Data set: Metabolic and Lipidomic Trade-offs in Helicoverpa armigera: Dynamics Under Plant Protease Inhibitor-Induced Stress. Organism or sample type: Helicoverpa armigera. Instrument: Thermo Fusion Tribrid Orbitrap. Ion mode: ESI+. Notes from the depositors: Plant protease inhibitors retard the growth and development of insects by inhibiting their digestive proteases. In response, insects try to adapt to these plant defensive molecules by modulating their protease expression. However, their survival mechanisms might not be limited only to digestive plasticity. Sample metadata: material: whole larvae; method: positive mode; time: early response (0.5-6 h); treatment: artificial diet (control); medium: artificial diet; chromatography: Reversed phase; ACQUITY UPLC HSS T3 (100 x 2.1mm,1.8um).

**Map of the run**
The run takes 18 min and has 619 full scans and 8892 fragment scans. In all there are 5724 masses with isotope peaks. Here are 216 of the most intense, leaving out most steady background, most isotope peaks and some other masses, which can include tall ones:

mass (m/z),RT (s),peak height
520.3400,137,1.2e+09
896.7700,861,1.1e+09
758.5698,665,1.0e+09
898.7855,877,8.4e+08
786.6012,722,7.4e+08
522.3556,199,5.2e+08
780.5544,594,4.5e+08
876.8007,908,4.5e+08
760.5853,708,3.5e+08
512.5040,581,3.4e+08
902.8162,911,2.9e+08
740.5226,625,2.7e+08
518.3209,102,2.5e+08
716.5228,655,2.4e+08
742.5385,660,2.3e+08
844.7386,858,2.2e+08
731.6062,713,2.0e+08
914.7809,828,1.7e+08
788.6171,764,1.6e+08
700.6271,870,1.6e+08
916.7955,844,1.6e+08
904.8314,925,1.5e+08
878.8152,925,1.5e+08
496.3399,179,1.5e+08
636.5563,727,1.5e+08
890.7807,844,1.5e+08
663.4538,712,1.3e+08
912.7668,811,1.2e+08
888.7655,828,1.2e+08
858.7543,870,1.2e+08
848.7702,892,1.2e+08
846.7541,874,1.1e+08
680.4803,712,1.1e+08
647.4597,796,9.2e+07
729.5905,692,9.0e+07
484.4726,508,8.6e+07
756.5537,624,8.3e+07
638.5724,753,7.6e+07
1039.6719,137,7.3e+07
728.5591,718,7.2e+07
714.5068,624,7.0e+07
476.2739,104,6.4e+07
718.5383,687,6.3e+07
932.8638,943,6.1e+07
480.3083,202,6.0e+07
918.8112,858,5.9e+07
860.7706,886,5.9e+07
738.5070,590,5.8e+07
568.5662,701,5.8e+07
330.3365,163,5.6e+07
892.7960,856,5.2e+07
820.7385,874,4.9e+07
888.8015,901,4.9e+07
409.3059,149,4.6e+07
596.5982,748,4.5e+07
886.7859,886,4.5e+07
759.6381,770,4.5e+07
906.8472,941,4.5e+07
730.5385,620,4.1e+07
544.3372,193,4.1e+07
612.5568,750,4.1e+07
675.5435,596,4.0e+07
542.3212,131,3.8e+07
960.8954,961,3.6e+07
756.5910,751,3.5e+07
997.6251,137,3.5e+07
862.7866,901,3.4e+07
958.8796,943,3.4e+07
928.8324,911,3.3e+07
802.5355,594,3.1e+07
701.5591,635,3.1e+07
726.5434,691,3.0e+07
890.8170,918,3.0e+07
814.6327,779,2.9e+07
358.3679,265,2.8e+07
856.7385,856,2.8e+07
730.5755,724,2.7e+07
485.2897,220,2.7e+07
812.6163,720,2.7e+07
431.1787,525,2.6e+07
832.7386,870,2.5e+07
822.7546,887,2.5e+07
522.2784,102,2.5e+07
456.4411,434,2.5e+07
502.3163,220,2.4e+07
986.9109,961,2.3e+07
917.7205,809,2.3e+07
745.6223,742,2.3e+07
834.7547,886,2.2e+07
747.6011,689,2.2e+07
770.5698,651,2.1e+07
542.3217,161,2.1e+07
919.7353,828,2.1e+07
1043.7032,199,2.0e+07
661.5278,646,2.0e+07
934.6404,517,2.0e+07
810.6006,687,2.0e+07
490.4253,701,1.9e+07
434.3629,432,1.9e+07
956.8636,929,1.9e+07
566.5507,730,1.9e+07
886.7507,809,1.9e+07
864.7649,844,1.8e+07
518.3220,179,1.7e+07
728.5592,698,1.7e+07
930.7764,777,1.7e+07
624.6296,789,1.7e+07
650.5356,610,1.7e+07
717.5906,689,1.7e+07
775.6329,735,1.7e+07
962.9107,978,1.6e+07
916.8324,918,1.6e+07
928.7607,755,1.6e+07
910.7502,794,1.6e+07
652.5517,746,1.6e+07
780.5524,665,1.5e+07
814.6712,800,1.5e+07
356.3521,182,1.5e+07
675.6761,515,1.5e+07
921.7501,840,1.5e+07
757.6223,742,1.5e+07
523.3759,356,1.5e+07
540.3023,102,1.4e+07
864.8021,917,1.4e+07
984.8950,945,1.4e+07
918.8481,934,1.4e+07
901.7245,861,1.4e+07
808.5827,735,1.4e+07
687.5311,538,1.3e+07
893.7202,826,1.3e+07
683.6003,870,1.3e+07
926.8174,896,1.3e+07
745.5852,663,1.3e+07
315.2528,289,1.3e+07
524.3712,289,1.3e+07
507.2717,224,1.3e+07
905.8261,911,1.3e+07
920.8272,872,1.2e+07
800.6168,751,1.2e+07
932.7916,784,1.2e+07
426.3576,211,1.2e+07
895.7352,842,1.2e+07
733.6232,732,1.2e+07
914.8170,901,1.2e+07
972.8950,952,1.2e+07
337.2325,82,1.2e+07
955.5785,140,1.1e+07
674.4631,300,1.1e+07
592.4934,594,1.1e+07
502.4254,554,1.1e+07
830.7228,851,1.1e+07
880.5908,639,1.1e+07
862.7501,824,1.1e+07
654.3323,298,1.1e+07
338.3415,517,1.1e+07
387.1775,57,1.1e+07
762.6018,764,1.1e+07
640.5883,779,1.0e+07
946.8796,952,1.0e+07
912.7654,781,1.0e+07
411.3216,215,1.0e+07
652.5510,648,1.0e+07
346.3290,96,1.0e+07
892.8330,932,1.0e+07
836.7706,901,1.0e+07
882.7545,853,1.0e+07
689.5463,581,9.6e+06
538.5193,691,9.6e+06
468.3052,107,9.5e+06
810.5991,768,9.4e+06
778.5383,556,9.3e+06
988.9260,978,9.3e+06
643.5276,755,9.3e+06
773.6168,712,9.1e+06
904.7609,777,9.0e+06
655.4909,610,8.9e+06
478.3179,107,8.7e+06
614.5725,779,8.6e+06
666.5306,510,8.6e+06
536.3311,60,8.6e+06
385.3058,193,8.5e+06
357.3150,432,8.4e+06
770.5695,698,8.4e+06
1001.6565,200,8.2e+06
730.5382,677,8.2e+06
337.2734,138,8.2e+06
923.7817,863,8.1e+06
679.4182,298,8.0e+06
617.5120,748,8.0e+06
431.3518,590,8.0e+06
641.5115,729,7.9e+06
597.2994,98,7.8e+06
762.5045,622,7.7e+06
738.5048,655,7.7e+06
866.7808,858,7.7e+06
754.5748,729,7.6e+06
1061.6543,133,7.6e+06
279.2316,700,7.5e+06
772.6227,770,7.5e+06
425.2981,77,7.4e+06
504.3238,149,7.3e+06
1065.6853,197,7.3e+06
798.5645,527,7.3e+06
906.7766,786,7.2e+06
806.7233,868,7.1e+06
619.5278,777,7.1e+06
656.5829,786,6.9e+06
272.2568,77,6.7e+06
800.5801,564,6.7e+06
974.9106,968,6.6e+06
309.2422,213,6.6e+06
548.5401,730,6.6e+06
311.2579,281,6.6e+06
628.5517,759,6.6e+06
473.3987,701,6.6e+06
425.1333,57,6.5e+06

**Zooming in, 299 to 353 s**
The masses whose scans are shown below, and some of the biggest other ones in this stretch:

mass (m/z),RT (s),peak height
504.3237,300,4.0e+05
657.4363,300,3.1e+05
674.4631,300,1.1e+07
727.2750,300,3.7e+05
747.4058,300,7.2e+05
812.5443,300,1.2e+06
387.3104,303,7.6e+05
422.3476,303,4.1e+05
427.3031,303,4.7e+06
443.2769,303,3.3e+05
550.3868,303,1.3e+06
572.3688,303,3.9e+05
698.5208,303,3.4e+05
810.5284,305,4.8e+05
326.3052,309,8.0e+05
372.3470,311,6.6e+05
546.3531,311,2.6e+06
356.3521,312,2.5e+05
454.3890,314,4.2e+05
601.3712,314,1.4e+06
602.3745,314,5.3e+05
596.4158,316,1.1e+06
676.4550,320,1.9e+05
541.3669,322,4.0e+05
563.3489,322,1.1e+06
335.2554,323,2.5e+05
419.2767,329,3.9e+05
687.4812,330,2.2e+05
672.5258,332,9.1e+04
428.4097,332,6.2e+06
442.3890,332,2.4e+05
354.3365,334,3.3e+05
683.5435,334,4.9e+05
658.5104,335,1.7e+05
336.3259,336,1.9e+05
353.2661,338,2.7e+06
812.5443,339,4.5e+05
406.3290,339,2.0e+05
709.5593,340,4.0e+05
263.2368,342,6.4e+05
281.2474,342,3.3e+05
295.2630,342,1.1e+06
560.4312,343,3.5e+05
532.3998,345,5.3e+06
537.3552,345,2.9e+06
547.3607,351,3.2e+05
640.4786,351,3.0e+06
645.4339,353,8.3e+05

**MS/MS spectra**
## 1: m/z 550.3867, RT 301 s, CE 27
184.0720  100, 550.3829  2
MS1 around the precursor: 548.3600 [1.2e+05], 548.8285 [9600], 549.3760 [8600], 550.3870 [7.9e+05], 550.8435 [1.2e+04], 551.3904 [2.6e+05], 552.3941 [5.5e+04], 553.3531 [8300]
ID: Composition C28H57NO7P+; not identified further. Likely class: Glycerophospholipids.
Fragment ions: 184.0720 = C5H15NO4P+; 550.3829 = C28H57NO7P+ (precursor)

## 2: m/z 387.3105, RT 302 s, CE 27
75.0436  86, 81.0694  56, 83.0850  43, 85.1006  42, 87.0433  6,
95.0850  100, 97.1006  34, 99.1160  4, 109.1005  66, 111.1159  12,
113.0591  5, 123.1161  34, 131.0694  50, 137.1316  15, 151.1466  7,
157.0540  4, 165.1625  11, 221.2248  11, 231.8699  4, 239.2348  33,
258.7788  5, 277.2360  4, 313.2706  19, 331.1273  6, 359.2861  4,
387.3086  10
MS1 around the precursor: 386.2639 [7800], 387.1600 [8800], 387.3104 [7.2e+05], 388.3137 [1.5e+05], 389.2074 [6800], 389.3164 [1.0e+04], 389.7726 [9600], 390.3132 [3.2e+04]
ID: Composition C22H43O5+; not identified further.
Fragment ions: 75.0436 = C3H7O2+; 81.0694 = C6H9+; 83.0850 = C6H11+; 85.1006 = C6H13+; 87.0433 = C4H7O2+; 95.0850 = C7H11+; 97.1006 = C7H13+; 99.1160 = C7H15+; 109.1005 = C8H13+; 111.1159 = C8H15+; 113.0591 = C6H9O2+; 123.1161 = C9H15+; 131.0694 = C6H11O3+; 137.1316 = C10H17+; 151.1466 = C11H19+; 165.1625 = C12H21+; 221.2248 = C16H29+; 239.2348 = C16H31O+; 277.2360 = C15H33O4+; 313.2706 = C19H37O3+ (C3H6O2 lost); 387.3086 = C22H43O5+ (precursor)

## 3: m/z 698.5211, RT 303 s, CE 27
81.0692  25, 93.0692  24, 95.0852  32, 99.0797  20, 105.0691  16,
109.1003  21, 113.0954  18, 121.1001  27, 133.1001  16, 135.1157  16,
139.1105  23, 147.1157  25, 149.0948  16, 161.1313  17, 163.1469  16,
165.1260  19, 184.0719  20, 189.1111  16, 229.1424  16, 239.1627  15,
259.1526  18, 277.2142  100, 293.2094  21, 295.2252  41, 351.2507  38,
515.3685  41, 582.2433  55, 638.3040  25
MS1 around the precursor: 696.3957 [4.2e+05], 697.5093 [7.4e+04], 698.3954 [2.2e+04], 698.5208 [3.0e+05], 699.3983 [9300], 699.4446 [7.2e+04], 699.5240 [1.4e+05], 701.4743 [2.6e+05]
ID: Small ions: 163.1469 C12H19+, 161.1313 C12H17+, 147.1157 C11H15+, 139.1105 C9H15O+, 135.1157 C10H15+, 133.1001 C10H13+, 121.1001 C9H13+, 113.0954 C7H13O+, 109.1003 C8H13+, 105.0691 C8H9+, 99.0797 C6H11O+, 95.0852 C7H11+, 93.0692 C7H9+, 81.0692 C6H9+.

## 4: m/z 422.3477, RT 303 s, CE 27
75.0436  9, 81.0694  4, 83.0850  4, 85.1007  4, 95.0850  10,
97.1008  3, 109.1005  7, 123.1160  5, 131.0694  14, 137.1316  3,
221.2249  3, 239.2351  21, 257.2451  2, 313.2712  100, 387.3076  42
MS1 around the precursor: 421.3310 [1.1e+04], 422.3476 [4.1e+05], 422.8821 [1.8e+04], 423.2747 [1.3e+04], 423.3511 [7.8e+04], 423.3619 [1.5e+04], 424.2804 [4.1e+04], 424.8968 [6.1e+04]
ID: Ion C22H48NO6+, likely [M+NH4]+ of C22H44O6; structure open.
Candidates for C22H44O6 [M+NH4]+, with the chance of each: [3-(2,3-dihydroxypropoxy)-2-hydroxypropyl] hexadecanoate, CCCCCCCCCCCCCCCC(=O)OCC(O)COCC(O)CO 0.44; CC(C)CCCCCCCCCCCCC(=O)OCC(O)COCC(O)CO 0.05; [2-(2,3-dihydroxypropoxy)-3-hydroxypropyl] hexadecanoate, CCCCCCCCCCCCCCCC(=O)OCC(CO)OCC(O)CO 0.04; CCCCCCCCCCCCCCCC(=O)OC(CO)COCC(O)CO (in silico) 0.03; something else 0.44
Fragment ions: 75.0436 = C3H7O2+; 83.0850 = C6H11+; 85.1007 = C6H13+; 95.0850 = C7H11+; 109.1005 = C8H13+; 123.1160 = C9H15+; 131.0694 = C6H11O3+; 313.2712 = C19H37O3+; 387.3076 = C22H43O5+ (H2O + NH3 lost)

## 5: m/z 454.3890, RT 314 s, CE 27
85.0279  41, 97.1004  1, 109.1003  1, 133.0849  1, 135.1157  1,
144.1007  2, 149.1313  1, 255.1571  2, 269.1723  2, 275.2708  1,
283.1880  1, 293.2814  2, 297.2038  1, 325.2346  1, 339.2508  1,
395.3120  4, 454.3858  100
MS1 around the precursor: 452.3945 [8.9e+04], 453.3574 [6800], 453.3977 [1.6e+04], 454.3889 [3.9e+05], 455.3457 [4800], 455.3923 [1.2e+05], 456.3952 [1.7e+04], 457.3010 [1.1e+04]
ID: [M+H]+ of CAR 20:1, C27H51NO4 (rule-based lipid annotation). The chain is known only by its carbons and double bonds.
Fragment ions: 85.0279 = C4H5O2+; 144.1007 = C7H14NO2+; 255.1571 = C14H23O4+; 269.1723 = C15H25O4+; 293.2814 = C20H37O+; 395.3120 = C24H43O4+ (C3H9N lost); 454.3858 = C27H52NO4+ (precursor)

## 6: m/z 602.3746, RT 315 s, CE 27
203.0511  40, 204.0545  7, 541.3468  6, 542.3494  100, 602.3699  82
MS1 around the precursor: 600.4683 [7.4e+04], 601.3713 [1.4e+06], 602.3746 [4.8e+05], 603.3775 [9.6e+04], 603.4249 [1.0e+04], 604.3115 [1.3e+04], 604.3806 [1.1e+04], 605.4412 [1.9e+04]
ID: Tentative composition C33H54NaO8+. What was isolated is the M+1 isotope of that ion.

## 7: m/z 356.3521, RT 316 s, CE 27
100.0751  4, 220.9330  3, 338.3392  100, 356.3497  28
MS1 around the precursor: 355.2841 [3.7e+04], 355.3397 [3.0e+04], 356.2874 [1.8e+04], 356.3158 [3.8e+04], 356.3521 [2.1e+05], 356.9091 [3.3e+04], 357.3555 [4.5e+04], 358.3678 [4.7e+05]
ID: Composition C22H46NO2+; not identified further.
Candidates for C22H45NO2 [M+H]+, with the chance of each: N-butyl-12-hydroxyoctadecanamide, CCCCCCC(O)CCCCCCCCCCC(=O)NCCCC 0.06; CCCCCCCCCCCCCCCC(O)CC(=O)NCC(C)C (in silico) 0.03; something else 0.91
Fragment ions: 100.0751 = C5H10NO+; 338.3392 = C22H44NO+ (H2O lost); 356.3497 = C22H46NO2+ (precursor)

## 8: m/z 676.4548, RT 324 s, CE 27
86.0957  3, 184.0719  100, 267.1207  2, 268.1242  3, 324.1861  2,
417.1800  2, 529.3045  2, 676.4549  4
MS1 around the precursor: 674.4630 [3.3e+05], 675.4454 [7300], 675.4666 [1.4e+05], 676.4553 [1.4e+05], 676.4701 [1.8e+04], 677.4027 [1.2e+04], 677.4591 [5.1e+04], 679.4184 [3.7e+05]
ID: Composition C35H67NO9P+; not identified further.
Fragment ions: 184.0719 = C5H15NO4P+; 676.4549 = C35H67NO9P+ (precursor)

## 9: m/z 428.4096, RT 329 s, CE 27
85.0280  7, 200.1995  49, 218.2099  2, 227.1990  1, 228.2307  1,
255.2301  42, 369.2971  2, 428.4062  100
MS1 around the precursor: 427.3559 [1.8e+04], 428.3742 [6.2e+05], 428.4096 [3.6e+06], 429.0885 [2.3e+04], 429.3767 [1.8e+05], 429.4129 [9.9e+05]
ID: Tentative composition C26H54NO3+.
Fragment ions: 85.0280 = C4H5O2+; 200.1995 = C12H26NO+; 218.2099 = C12H28NO2+; 255.2301 = C16H31O2+; 428.4062 = C26H54NO3+ (precursor)

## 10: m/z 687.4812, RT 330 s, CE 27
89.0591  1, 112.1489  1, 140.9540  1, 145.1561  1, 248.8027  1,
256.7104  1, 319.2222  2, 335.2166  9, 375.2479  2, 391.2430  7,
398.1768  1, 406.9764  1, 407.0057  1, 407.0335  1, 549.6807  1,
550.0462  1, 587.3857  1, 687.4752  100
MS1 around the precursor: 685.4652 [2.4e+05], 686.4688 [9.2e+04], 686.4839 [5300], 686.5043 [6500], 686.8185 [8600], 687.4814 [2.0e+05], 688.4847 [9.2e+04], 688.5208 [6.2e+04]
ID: Tentative composition C39H68NaO8+.
Fragment ions: 319.2222 = C18H32NaO3+; 335.2166 = C18H32NaO4+; 375.2479 = C21H36NaO4+; 391.2430 = C21H36NaO5+; 687.4752 = C39H68NaO8+ (precursor)

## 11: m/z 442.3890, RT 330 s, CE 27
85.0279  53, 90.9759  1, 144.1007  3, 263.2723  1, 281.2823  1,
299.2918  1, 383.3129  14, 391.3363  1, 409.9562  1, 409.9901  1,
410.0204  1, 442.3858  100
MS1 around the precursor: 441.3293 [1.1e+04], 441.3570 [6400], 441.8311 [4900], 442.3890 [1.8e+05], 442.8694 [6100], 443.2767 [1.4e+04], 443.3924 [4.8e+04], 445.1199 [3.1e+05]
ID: [M+H]+ of CAR 19:0, C26H51NO4 (rule-based lipid annotation). The spectrum gives chain length, not branching or attachment site.
Fragment ions: 85.0279 = C4H5O2+; 144.1007 = C7H14NO2+; 383.3129 = C23H43O4+ (C3H9N lost); 442.3858 = C26H52NO4+ (precursor)

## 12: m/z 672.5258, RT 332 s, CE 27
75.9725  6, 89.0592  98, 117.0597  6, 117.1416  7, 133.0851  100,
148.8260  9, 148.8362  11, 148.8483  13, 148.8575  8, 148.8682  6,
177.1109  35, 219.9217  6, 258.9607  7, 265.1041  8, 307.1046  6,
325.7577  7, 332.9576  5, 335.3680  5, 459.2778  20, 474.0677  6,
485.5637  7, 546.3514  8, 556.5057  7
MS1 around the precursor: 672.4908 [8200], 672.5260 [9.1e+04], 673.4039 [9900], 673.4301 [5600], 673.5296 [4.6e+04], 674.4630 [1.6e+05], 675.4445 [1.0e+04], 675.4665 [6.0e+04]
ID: Ion C34H74NO11+, likely [M+NH4]+ of C34H70O11; structure open. This scan alone may not settle the call.
Candidates for C34H70O11 [M+NH4]+, with the chance of each: CCCCCCCCCCCCCCOCCOCCOCCOCCOCCOCCOCCOCCOCCOCCO 0.25; CCCCCCCCCCCCC(C)OCCOCCOCCOCCOCCOCCOCCOCCOCCOCCO (in silico) 0.05; something else 0.70
Fragment ions: 89.0592 = C4H9O2+; 133.0851 = C6H13O3+; 177.1109 = C8H17O4+; 459.2778 = C20H43O11+

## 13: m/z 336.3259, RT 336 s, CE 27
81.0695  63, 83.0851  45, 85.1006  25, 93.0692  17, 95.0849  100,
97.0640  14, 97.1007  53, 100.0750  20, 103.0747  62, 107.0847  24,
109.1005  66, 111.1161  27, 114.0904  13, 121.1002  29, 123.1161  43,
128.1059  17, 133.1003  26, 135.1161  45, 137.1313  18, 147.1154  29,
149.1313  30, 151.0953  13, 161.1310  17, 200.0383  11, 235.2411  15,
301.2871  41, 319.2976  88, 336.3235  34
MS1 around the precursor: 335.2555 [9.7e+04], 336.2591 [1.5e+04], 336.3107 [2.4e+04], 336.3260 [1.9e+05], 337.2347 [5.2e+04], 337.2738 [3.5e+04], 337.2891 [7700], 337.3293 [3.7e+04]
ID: Composition C22H42NO+; not identified further.
Fragment ions: 81.0695 = C6H9+; 83.0851 = C6H11+; 85.1006 = C6H13+; 93.0692 = C7H9+; 95.0849 = C7H11+; 97.0640 = C6H9O+; 97.1007 = C7H13+; 100.0750 = C5H10NO+; 107.0847 = C8H11+; 109.1005 = C8H13+; 111.1161 = C8H15+; 114.0904 = C6H12NO+; 121.1002 = C9H13+; 123.1161 = C9H15+; 128.1059 = C7H14NO+; 133.1003 = C10H13+; 135.1161 = C10H15+; 137.1313 = C10H17+; 147.1154 = C11H15+; 149.1313 = C11H17+; 161.1310 = C12H17+; 235.2411 = C17H31+; 301.2871 = C22H37+ (H2O + NH3 lost); 319.2976 = C22H39O+ (NH3 lost); 336.3235 = C22H42NO+ (precursor)

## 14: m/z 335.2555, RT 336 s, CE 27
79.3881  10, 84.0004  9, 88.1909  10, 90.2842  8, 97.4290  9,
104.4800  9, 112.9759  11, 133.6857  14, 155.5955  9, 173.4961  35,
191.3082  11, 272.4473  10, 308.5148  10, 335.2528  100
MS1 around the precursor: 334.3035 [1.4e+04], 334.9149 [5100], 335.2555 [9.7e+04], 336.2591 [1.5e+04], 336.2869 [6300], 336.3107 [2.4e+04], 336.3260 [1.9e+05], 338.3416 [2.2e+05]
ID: Composition C19H36NaO3+; not identified further. This ion alone may not settle the call.

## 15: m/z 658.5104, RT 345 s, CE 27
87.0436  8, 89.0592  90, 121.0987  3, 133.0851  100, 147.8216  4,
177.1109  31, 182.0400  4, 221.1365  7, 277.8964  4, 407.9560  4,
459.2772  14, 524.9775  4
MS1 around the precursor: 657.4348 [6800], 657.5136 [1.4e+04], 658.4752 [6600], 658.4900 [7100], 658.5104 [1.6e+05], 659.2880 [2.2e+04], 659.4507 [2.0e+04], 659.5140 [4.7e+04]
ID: Ion C33H72NO11+, likely [M+NH4]+ of C33H68O11; structure open. Likely class: Organooxygen compounds.
Candidates for C33H68O11 [M+NH4]+, with the chance of each: C13-Alcohol-10-ethoxylate, CCCCCCCCCCCCCOCCOCCOCCOCCOCCOCCOCCOCCOCCOCCO 0.23; CCCCCCCCCCCC(C)OCCOCCOCCOCCOCCOCCOCCOCCOCCOCCO 0.20; CC(C)CCCCCCCCCCOCCOCCOCCOCCOCCOCCOCCOCCOCCOCCO 0.05; something else 0.52
Fragment ions: 87.0436 = C4H7O2+; 89.0592 = C4H9O2+; 133.0851 = C6H13O3+; 177.1109 = C8H17O4+; 221.1365 = C10H21O5+; 459.2772 = C20H43O11+

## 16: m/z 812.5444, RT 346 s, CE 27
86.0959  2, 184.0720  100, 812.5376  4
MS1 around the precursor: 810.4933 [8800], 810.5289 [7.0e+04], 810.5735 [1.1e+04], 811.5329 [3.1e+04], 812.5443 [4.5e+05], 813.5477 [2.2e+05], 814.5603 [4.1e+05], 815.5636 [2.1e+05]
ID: Probably PC 36:5;O2, C44H78NO10P, as [M+H]+.
Fragment ions: 184.0720 = C5H15NO4P+; 812.5376 = C44H79NO10P+ (precursor)

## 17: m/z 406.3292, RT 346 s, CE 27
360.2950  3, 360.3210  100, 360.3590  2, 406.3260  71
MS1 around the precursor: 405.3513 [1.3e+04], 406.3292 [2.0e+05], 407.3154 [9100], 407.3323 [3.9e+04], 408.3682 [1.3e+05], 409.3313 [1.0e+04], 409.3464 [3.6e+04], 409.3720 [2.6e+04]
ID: Tentative composition C23H45NNaO3+.
Fragment ions: 360.3210 = C22H43NNaO+ (CH2O2 lost); 406.3260 = C23H45NNaO3+ (precursor)

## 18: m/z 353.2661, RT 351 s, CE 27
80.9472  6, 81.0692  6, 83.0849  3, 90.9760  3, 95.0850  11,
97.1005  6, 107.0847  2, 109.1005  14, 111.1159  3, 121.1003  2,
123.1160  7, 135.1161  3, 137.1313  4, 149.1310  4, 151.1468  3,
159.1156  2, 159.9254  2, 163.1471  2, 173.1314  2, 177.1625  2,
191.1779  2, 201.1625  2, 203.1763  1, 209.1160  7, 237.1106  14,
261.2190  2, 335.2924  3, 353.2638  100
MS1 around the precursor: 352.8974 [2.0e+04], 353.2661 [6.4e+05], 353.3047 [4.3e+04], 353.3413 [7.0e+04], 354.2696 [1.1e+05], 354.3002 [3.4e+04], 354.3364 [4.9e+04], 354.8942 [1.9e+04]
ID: Tentative composition C19H38NaO4+.
Fragment ions: 81.0692 = C6H9+; 83.0849 = C6H11+; 95.0850 = C7H11+; 97.1005 = C7H13+; 107.0847 = C8H11+; 109.1005 = C8H13+; 111.1159 = C8H15+; 121.1003 = C9H13+; 123.1160 = C9H15+; 135.1161 = C10H15+; 137.1313 = C10H17+; 149.1310 = C11H17+; 151.1468 = C11H19+; 159.1156 = C12H15+; 163.1471 = C12H19+; 173.1314 = C13H17+; 177.1625 = C13H21+; 191.1779 = C14H23+; 261.2190 = C18H29O+; 353.2638 = C19H38NaO4+ (precursor)

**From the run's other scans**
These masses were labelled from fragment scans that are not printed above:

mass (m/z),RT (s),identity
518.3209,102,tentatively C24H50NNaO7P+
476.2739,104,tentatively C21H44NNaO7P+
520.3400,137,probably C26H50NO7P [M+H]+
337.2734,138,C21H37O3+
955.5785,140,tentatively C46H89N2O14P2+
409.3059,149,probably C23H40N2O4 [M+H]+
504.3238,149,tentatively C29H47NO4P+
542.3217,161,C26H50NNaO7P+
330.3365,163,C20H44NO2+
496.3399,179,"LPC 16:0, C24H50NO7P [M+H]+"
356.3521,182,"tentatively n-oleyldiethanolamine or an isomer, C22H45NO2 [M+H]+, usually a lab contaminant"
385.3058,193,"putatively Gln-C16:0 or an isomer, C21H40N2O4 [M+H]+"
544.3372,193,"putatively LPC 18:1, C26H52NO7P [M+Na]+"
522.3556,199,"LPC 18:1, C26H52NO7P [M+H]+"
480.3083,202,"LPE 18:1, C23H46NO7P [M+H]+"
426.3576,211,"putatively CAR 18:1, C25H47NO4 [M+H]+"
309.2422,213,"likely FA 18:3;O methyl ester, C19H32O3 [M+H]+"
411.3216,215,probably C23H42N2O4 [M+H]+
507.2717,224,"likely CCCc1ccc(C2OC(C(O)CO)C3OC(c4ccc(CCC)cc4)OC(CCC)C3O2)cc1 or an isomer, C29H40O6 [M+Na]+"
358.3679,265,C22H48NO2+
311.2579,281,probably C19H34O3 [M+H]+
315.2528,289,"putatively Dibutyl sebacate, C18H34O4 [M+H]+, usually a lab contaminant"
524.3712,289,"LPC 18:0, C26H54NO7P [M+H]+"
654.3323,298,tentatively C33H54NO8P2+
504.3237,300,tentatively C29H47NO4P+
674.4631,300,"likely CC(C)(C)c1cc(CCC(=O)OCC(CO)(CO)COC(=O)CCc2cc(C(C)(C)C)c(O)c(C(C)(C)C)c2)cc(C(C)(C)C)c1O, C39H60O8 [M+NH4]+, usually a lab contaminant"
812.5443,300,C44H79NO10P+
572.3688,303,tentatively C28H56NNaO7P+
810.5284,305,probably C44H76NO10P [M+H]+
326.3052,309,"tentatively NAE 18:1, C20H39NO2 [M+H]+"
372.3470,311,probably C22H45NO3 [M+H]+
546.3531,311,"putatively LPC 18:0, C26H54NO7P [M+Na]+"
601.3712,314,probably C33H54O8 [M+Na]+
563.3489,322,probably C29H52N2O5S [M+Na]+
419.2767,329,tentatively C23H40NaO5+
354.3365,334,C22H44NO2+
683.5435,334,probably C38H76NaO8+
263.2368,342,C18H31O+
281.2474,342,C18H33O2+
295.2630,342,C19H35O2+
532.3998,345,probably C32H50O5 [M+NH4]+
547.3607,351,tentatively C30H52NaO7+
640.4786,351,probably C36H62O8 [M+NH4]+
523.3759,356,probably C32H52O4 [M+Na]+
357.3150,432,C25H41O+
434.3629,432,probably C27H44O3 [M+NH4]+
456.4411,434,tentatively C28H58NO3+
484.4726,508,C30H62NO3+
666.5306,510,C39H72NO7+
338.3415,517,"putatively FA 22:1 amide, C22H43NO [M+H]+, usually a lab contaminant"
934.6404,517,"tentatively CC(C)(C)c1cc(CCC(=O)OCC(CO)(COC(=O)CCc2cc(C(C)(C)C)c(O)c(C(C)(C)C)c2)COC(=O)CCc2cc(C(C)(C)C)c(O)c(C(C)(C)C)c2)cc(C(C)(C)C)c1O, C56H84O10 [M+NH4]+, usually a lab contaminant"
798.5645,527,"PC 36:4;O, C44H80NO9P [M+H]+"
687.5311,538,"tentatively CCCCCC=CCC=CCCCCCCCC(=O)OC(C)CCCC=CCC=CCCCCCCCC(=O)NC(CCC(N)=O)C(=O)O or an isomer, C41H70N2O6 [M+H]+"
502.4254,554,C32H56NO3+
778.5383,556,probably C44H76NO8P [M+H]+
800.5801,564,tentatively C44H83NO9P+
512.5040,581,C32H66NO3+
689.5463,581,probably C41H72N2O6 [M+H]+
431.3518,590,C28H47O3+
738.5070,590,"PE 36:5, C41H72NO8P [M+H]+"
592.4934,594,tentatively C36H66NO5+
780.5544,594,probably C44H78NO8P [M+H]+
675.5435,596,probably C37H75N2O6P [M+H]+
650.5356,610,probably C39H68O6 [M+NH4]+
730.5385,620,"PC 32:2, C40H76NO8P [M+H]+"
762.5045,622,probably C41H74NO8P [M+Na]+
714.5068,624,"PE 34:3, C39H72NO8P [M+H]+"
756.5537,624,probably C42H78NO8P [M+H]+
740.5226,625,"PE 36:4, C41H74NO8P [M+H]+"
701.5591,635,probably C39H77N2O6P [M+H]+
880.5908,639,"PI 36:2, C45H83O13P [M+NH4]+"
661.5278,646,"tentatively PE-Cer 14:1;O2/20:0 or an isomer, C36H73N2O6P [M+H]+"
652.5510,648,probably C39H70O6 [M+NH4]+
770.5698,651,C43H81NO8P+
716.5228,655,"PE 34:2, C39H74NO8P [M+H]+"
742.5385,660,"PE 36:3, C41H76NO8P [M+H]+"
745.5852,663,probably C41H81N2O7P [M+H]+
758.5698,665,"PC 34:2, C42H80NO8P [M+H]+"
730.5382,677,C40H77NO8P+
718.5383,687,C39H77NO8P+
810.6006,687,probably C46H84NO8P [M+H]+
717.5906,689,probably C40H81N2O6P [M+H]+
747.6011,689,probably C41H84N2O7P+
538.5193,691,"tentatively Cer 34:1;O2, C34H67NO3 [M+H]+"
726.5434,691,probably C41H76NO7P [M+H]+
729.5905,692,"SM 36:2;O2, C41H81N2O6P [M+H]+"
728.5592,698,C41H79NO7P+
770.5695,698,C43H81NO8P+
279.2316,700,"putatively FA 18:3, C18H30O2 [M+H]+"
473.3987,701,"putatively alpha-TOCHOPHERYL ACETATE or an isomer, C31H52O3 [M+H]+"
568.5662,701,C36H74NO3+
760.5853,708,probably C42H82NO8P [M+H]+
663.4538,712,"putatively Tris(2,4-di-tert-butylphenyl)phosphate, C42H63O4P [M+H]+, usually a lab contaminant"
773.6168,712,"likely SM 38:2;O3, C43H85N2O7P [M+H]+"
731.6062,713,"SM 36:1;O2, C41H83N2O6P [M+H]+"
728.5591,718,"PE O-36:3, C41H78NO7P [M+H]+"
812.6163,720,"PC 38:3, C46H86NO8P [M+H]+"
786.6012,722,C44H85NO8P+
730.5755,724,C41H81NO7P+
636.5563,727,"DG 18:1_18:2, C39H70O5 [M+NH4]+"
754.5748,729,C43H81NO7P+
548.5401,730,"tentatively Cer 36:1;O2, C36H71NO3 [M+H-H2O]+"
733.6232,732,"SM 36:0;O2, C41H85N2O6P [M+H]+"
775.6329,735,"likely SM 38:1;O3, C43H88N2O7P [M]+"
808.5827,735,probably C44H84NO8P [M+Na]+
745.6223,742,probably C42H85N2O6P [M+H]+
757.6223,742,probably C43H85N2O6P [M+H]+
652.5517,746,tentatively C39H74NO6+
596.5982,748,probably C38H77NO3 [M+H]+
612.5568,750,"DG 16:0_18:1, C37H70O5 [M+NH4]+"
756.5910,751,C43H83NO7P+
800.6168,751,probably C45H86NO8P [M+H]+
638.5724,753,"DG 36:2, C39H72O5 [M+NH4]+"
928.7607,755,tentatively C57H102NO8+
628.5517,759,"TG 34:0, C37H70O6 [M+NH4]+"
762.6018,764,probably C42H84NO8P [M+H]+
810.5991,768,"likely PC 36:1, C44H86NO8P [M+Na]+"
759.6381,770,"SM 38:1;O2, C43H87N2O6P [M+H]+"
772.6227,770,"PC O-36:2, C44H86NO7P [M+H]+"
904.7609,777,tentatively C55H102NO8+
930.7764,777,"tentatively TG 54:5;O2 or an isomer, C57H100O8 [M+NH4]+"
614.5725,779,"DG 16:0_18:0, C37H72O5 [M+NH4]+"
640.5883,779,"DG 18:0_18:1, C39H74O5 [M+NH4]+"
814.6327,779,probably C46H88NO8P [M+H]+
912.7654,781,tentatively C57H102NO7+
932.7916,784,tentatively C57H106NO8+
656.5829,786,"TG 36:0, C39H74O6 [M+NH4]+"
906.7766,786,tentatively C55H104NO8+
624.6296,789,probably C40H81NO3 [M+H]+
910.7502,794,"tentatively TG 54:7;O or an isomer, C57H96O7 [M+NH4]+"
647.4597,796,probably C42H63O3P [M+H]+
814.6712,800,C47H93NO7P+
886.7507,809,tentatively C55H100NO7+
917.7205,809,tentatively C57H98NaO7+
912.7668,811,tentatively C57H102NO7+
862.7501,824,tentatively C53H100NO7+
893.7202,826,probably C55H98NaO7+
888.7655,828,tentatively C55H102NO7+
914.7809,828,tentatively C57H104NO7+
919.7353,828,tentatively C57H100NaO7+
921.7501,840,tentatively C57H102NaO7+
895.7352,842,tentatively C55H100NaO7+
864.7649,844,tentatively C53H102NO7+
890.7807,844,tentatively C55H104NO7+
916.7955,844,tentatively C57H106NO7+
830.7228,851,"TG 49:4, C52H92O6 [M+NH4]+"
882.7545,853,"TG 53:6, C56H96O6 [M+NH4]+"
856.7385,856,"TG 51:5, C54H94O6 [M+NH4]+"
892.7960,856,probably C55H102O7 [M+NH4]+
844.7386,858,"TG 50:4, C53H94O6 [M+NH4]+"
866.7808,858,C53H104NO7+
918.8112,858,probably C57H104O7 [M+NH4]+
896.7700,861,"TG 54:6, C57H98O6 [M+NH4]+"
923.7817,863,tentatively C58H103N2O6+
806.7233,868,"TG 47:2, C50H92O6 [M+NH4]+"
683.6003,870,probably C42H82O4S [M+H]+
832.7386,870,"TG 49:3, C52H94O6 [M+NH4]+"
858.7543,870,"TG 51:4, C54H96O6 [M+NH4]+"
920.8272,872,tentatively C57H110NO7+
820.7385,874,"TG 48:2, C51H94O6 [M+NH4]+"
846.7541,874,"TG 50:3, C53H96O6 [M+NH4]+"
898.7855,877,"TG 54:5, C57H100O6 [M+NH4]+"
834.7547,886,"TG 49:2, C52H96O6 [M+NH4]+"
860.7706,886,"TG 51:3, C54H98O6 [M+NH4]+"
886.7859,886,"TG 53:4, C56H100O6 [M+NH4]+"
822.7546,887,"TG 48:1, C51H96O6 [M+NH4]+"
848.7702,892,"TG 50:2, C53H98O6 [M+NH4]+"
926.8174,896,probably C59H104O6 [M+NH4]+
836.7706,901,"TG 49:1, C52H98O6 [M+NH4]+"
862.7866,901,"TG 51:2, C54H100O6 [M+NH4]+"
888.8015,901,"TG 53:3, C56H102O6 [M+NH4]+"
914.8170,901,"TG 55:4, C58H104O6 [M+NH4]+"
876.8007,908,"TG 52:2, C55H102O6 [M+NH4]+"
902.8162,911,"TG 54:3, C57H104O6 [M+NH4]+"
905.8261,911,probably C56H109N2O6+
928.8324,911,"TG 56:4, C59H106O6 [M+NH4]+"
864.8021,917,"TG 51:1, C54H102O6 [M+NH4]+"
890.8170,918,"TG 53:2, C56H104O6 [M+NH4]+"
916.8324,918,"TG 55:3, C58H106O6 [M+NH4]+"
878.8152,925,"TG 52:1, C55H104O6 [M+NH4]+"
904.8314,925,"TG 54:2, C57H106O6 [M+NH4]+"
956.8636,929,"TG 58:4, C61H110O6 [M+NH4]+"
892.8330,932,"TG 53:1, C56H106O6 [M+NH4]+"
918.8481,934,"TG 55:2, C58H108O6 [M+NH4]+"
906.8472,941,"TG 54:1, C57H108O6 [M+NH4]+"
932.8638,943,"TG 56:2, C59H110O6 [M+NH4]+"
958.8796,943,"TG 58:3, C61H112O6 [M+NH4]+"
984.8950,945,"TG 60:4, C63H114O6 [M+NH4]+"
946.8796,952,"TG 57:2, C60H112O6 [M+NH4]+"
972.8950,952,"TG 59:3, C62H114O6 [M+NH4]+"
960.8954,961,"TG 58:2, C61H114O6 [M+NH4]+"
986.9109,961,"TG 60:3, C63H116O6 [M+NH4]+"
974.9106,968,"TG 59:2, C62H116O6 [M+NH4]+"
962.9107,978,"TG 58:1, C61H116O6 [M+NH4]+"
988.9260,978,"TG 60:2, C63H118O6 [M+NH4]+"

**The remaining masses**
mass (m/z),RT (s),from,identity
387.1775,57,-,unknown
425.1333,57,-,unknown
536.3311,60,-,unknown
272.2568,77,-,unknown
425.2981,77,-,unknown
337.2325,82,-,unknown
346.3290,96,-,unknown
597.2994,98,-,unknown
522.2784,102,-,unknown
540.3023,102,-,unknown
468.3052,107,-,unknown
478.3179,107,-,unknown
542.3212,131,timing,probably [M+Na]+ of the molecule that gives 520.3400 (C26H50NO7P)
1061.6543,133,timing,probably [2M+Na]+ of the molecule that gives 520.3400 (C26H50NO7P)
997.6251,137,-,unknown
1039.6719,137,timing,probably [2M+H]+ of the molecule that gives 520.3400 (C26H50NO7P)
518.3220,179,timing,probably [M+Na]+ of the molecule that gives 496.3399 (LPC 16:0)
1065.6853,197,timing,probably [2M+Na]+ of the molecule that gives 522.3556 (LPC 18:1)
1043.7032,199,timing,probably [2M+H]+ of the molecule that gives 522.3556 (LPC 18:1)
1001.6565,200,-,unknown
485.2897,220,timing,probably [M+H]+ of the molecule that gives 507.2717 (C29H40O6)
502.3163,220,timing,probably [M+NH4]+ of the molecule that gives 507.2717 (C29H40O6)
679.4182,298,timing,"probably [M+Na]+ of the molecule that gives 674.4631 (C39H60O8), usually a lab contaminant"
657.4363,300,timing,"probably [M+H]+ of the molecule that gives 674.4631 (C39H60O8), usually a lab contaminant"
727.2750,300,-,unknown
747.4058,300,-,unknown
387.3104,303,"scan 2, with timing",probably [M+H-H2O]+ of the molecule that gives 422.3476 (C22H44O6)
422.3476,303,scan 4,probably C22H44O6 [M+NH4]+
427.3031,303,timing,probably [M+Na]+ of the molecule that gives 422.3476 (C22H44O6)
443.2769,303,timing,probably [M+K]+ of the molecule that gives 422.3476 (C22H44O6)
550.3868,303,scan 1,C28H57NO7P+
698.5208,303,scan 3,unknown
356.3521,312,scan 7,C22H46NO2+
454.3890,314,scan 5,"CAR 20:1, C27H51NO4 [M+H]+"
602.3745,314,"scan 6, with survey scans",probably an isotope peak of 601.3712
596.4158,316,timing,probably [M+NH4]+ of the molecule that gives 601.3712 (C33H54O8)
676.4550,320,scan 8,C35H67NO9P+
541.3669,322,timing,probably [M+H]+ of the molecule that gives 563.3489 (C29H52N2O5S)
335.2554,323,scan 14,probably C19H36NaO3+
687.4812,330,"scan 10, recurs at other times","tentatively C39H68NaO8+ (perhaps background, or a peak's tail)"
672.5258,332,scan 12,probably C34H70O11 [M+NH4]+
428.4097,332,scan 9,tentatively C26H54NO3+
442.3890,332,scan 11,"CAR 19:0, C26H51NO4 [M+H]+"
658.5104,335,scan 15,probably C33H68O11 [M+NH4]+
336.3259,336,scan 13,C22H42NO+
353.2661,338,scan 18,tentatively C19H38NaO4+
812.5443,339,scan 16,"likely PC 36:5;O2, C44H78NO10P [M+H]+"
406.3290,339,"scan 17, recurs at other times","tentatively C23H45NNaO3+ (perhaps background, or a peak's tail)"
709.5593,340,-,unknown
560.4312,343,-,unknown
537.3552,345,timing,probably [M+Na]+ of the molecule that gives 532.3998 (C32H50O5)
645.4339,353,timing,probably [M+Na]+ of the molecule that gives 640.4786 (C36H62O8)
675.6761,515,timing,"probably [2M+H]+ of the molecule that gives 338.3415 (putatively FA 22:1 amide), usually a lab contaminant"
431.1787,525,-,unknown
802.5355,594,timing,probably [M+Na]+ of the molecule that gives 780.5544 (C44H78NO8P)
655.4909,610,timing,probably [M+Na]+ of the molecule that gives 650.5356 (C39H68O6)
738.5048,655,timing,probably [M+Na]+ of the molecule that gives 716.5228 (PE 34:2)
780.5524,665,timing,probably [M+Na]+ of the molecule that gives 758.5698 (PC 34:2)
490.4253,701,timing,probably [M+NH4]+ of the molecule that gives 473.3987 (putatively alpha-TOCHOPHERYL ACETATE or an isomer)
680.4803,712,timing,"probably [M+NH4]+ of the molecule that gives 663.4538 (putatively Tris(2,4-di-tert-butylphenyl)phosphate), usually a lab contaminant"
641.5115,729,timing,probably [M+Na]+ of the molecule that gives 636.5563 (DG 18:1_18:2)
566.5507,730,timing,probably [M+H]+ of the molecule that gives 548.5401 (tentatively Cer 36:1;O2)
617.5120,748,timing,probably [M+Na]+ of the molecule that gives 612.5568 (DG 16:0_18:1)
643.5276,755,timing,probably [M+Na]+ of the molecule that gives 638.5724 (DG 36:2)
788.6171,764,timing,probably [M+H]+ of the molecule that gives 810.5991 (likely PC 36:1)
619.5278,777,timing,probably [M+Na]+ of the molecule that gives 614.5725 (DG 16:0_18:0)
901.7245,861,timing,probably [M+Na]+ of the molecule that gives 896.7700 (TG 54:6)
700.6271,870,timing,probably [M+NH4]+ of the molecule that gives 683.6003 (C42H82O4S)

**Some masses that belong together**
- At 137 s, 4 masses probably come from one molecule, C26H50NO7P: 520.3400 [M+H]+, 542.3212 [M+Na]+, 1039.6719 [2M+H]+ and 1061.6543 [2M+Na]+.
- At 179 s, 2 masses probably come from one molecule, LPC 16:0 (C24H50NO7P): 496.3399 [M+H]+ and 518.3220 [M+Na]+.
- At 199 s, 3 masses probably come from one molecule, LPC 18:1 (C26H52NO7P): 522.3556 [M+H]+, 1043.7032 [2M+H]+ and 1065.6853 [2M+Na]+.
- At 224 s, 3 masses probably come from one molecule, likely CCCc1ccc(C2OC(C(O)CO)C3OC(c4ccc(CCC)cc4)OC(CCC)C3O2)cc1 or an isomer (C29H40O6): 507.2717 [M+Na]+, 485.2897 [M+H]+ and 502.3163 [M+NH4]+.
- At 300 s, 3 masses probably come from one molecule, likely CC(C)(C)c1cc(CCC(=O)OCC(CO)(CO)COC(=O)CCc2cc(C(C)(C)C)c(O)c(C(C)(C)C)c2)cc(C(C)(C)C)c1O (C39H60O8), usually a lab contaminant: 674.4631 [M+NH4]+, 657.4363 [M+H]+ and 679.4182 [M+Na]+.
- At 303 s, 4 masses probably come from one molecule, C22H44O6: 422.3476 [M+NH4]+, 427.3031 [M+Na]+, 443.2769 [M+K]+ and 387.3104 [M+H-H2O]+.
- At 314 s, 2 masses probably come from one molecule, C33H54O8: 601.3712 [M+Na]+ and 596.4158 [M+NH4]+.
- At 322 s, 2 masses probably come from one molecule, C29H52N2O5S: 563.3489 [M+Na]+ and 541.3669 [M+H]+.
- At 345 s, 2 masses probably come from one molecule, C32H50O5: 532.3998 [M+NH4]+ and 537.3552 [M+Na]+.
- At 351 s, 2 masses probably come from one molecule, C36H62O8: 640.4786 [M+NH4]+ and 645.4339 [M+Na]+.
- At 517 s, 2 masses probably come from one molecule, putatively FA 22:1 amide (C22H43NO), usually a lab contaminant: 338.3415 [M+H]+ and 675.6761 [2M+H]+.
- At 594 s, 2 masses probably come from one molecule, C44H78NO8P: 780.5544 [M+H]+ and 802.5355 [M+Na]+.
- At 610 s, 2 masses probably come from one molecule, C39H68O6: 650.5356 [M+NH4]+ and 655.4909 [M+Na]+.
- At 655 s, 2 masses probably come from one molecule, PE 34:2 (C39H74NO8P): 716.5228 [M+H]+ and 738.5048 [M+Na]+.
- At 665 s, 2 masses probably come from one molecule, PC 34:2 (C42H80NO8P): 758.5698 [M+H]+ and 780.5524 [M+Na]+.
- At 701 s, 2 masses probably come from one molecule, putatively alpha-TOCHOPHERYL ACETATE or an isomer (C31H52O3): 473.3987 [M+H]+ and 490.4253 [M+NH4]+.
- At 712 s, 2 masses probably come from one molecule, putatively Tris(2,4-di-tert-butylphenyl)phosphate (C42H63O4P), usually a lab contaminant: 663.4538 [M+H]+ and 680.4803 [M+NH4]+.
- At 727 s, 2 masses probably come from one molecule, DG 18:1_18:2 (C39H70O5): 636.5563 [M+NH4]+ and 641.5115 [M+Na]+.
- At 730 s, 2 masses probably come from one molecule, tentatively Cer 36:1;O2 (C36H71NO3): 548.5401 [M+H-H2O]+ and 566.5507 [M+H]+.
- At 750 s, 2 masses probably come from one molecule, DG 16:0_18:1 (C37H70O5): 612.5568 [M+NH4]+ and 617.5120 [M+Na]+.
- At 753 s, 2 masses probably come from one molecule, DG 36:2 (C39H72O5): 638.5724 [M+NH4]+ and 643.5276 [M+Na]+.
- At 768 s, 2 masses probably come from one molecule, likely PC 36:1 (C44H86NO8P): 810.5991 [M+Na]+ and 788.6171 [M+H]+.
- At 779 s, 2 masses probably come from one molecule, DG 16:0_18:0 (C37H72O5): 614.5725 [M+NH4]+ and 619.5278 [M+Na]+.
- At 861 s, 2 masses probably come from one molecule, TG 54:6 (C57H98O6): 896.7700 [M+NH4]+ and 901.7245 [M+Na]+.
- At 870 s, 2 masses probably come from one molecule, C42H82O4S: 683.6003 [M+H]+ and 700.6271 [M+NH4]+.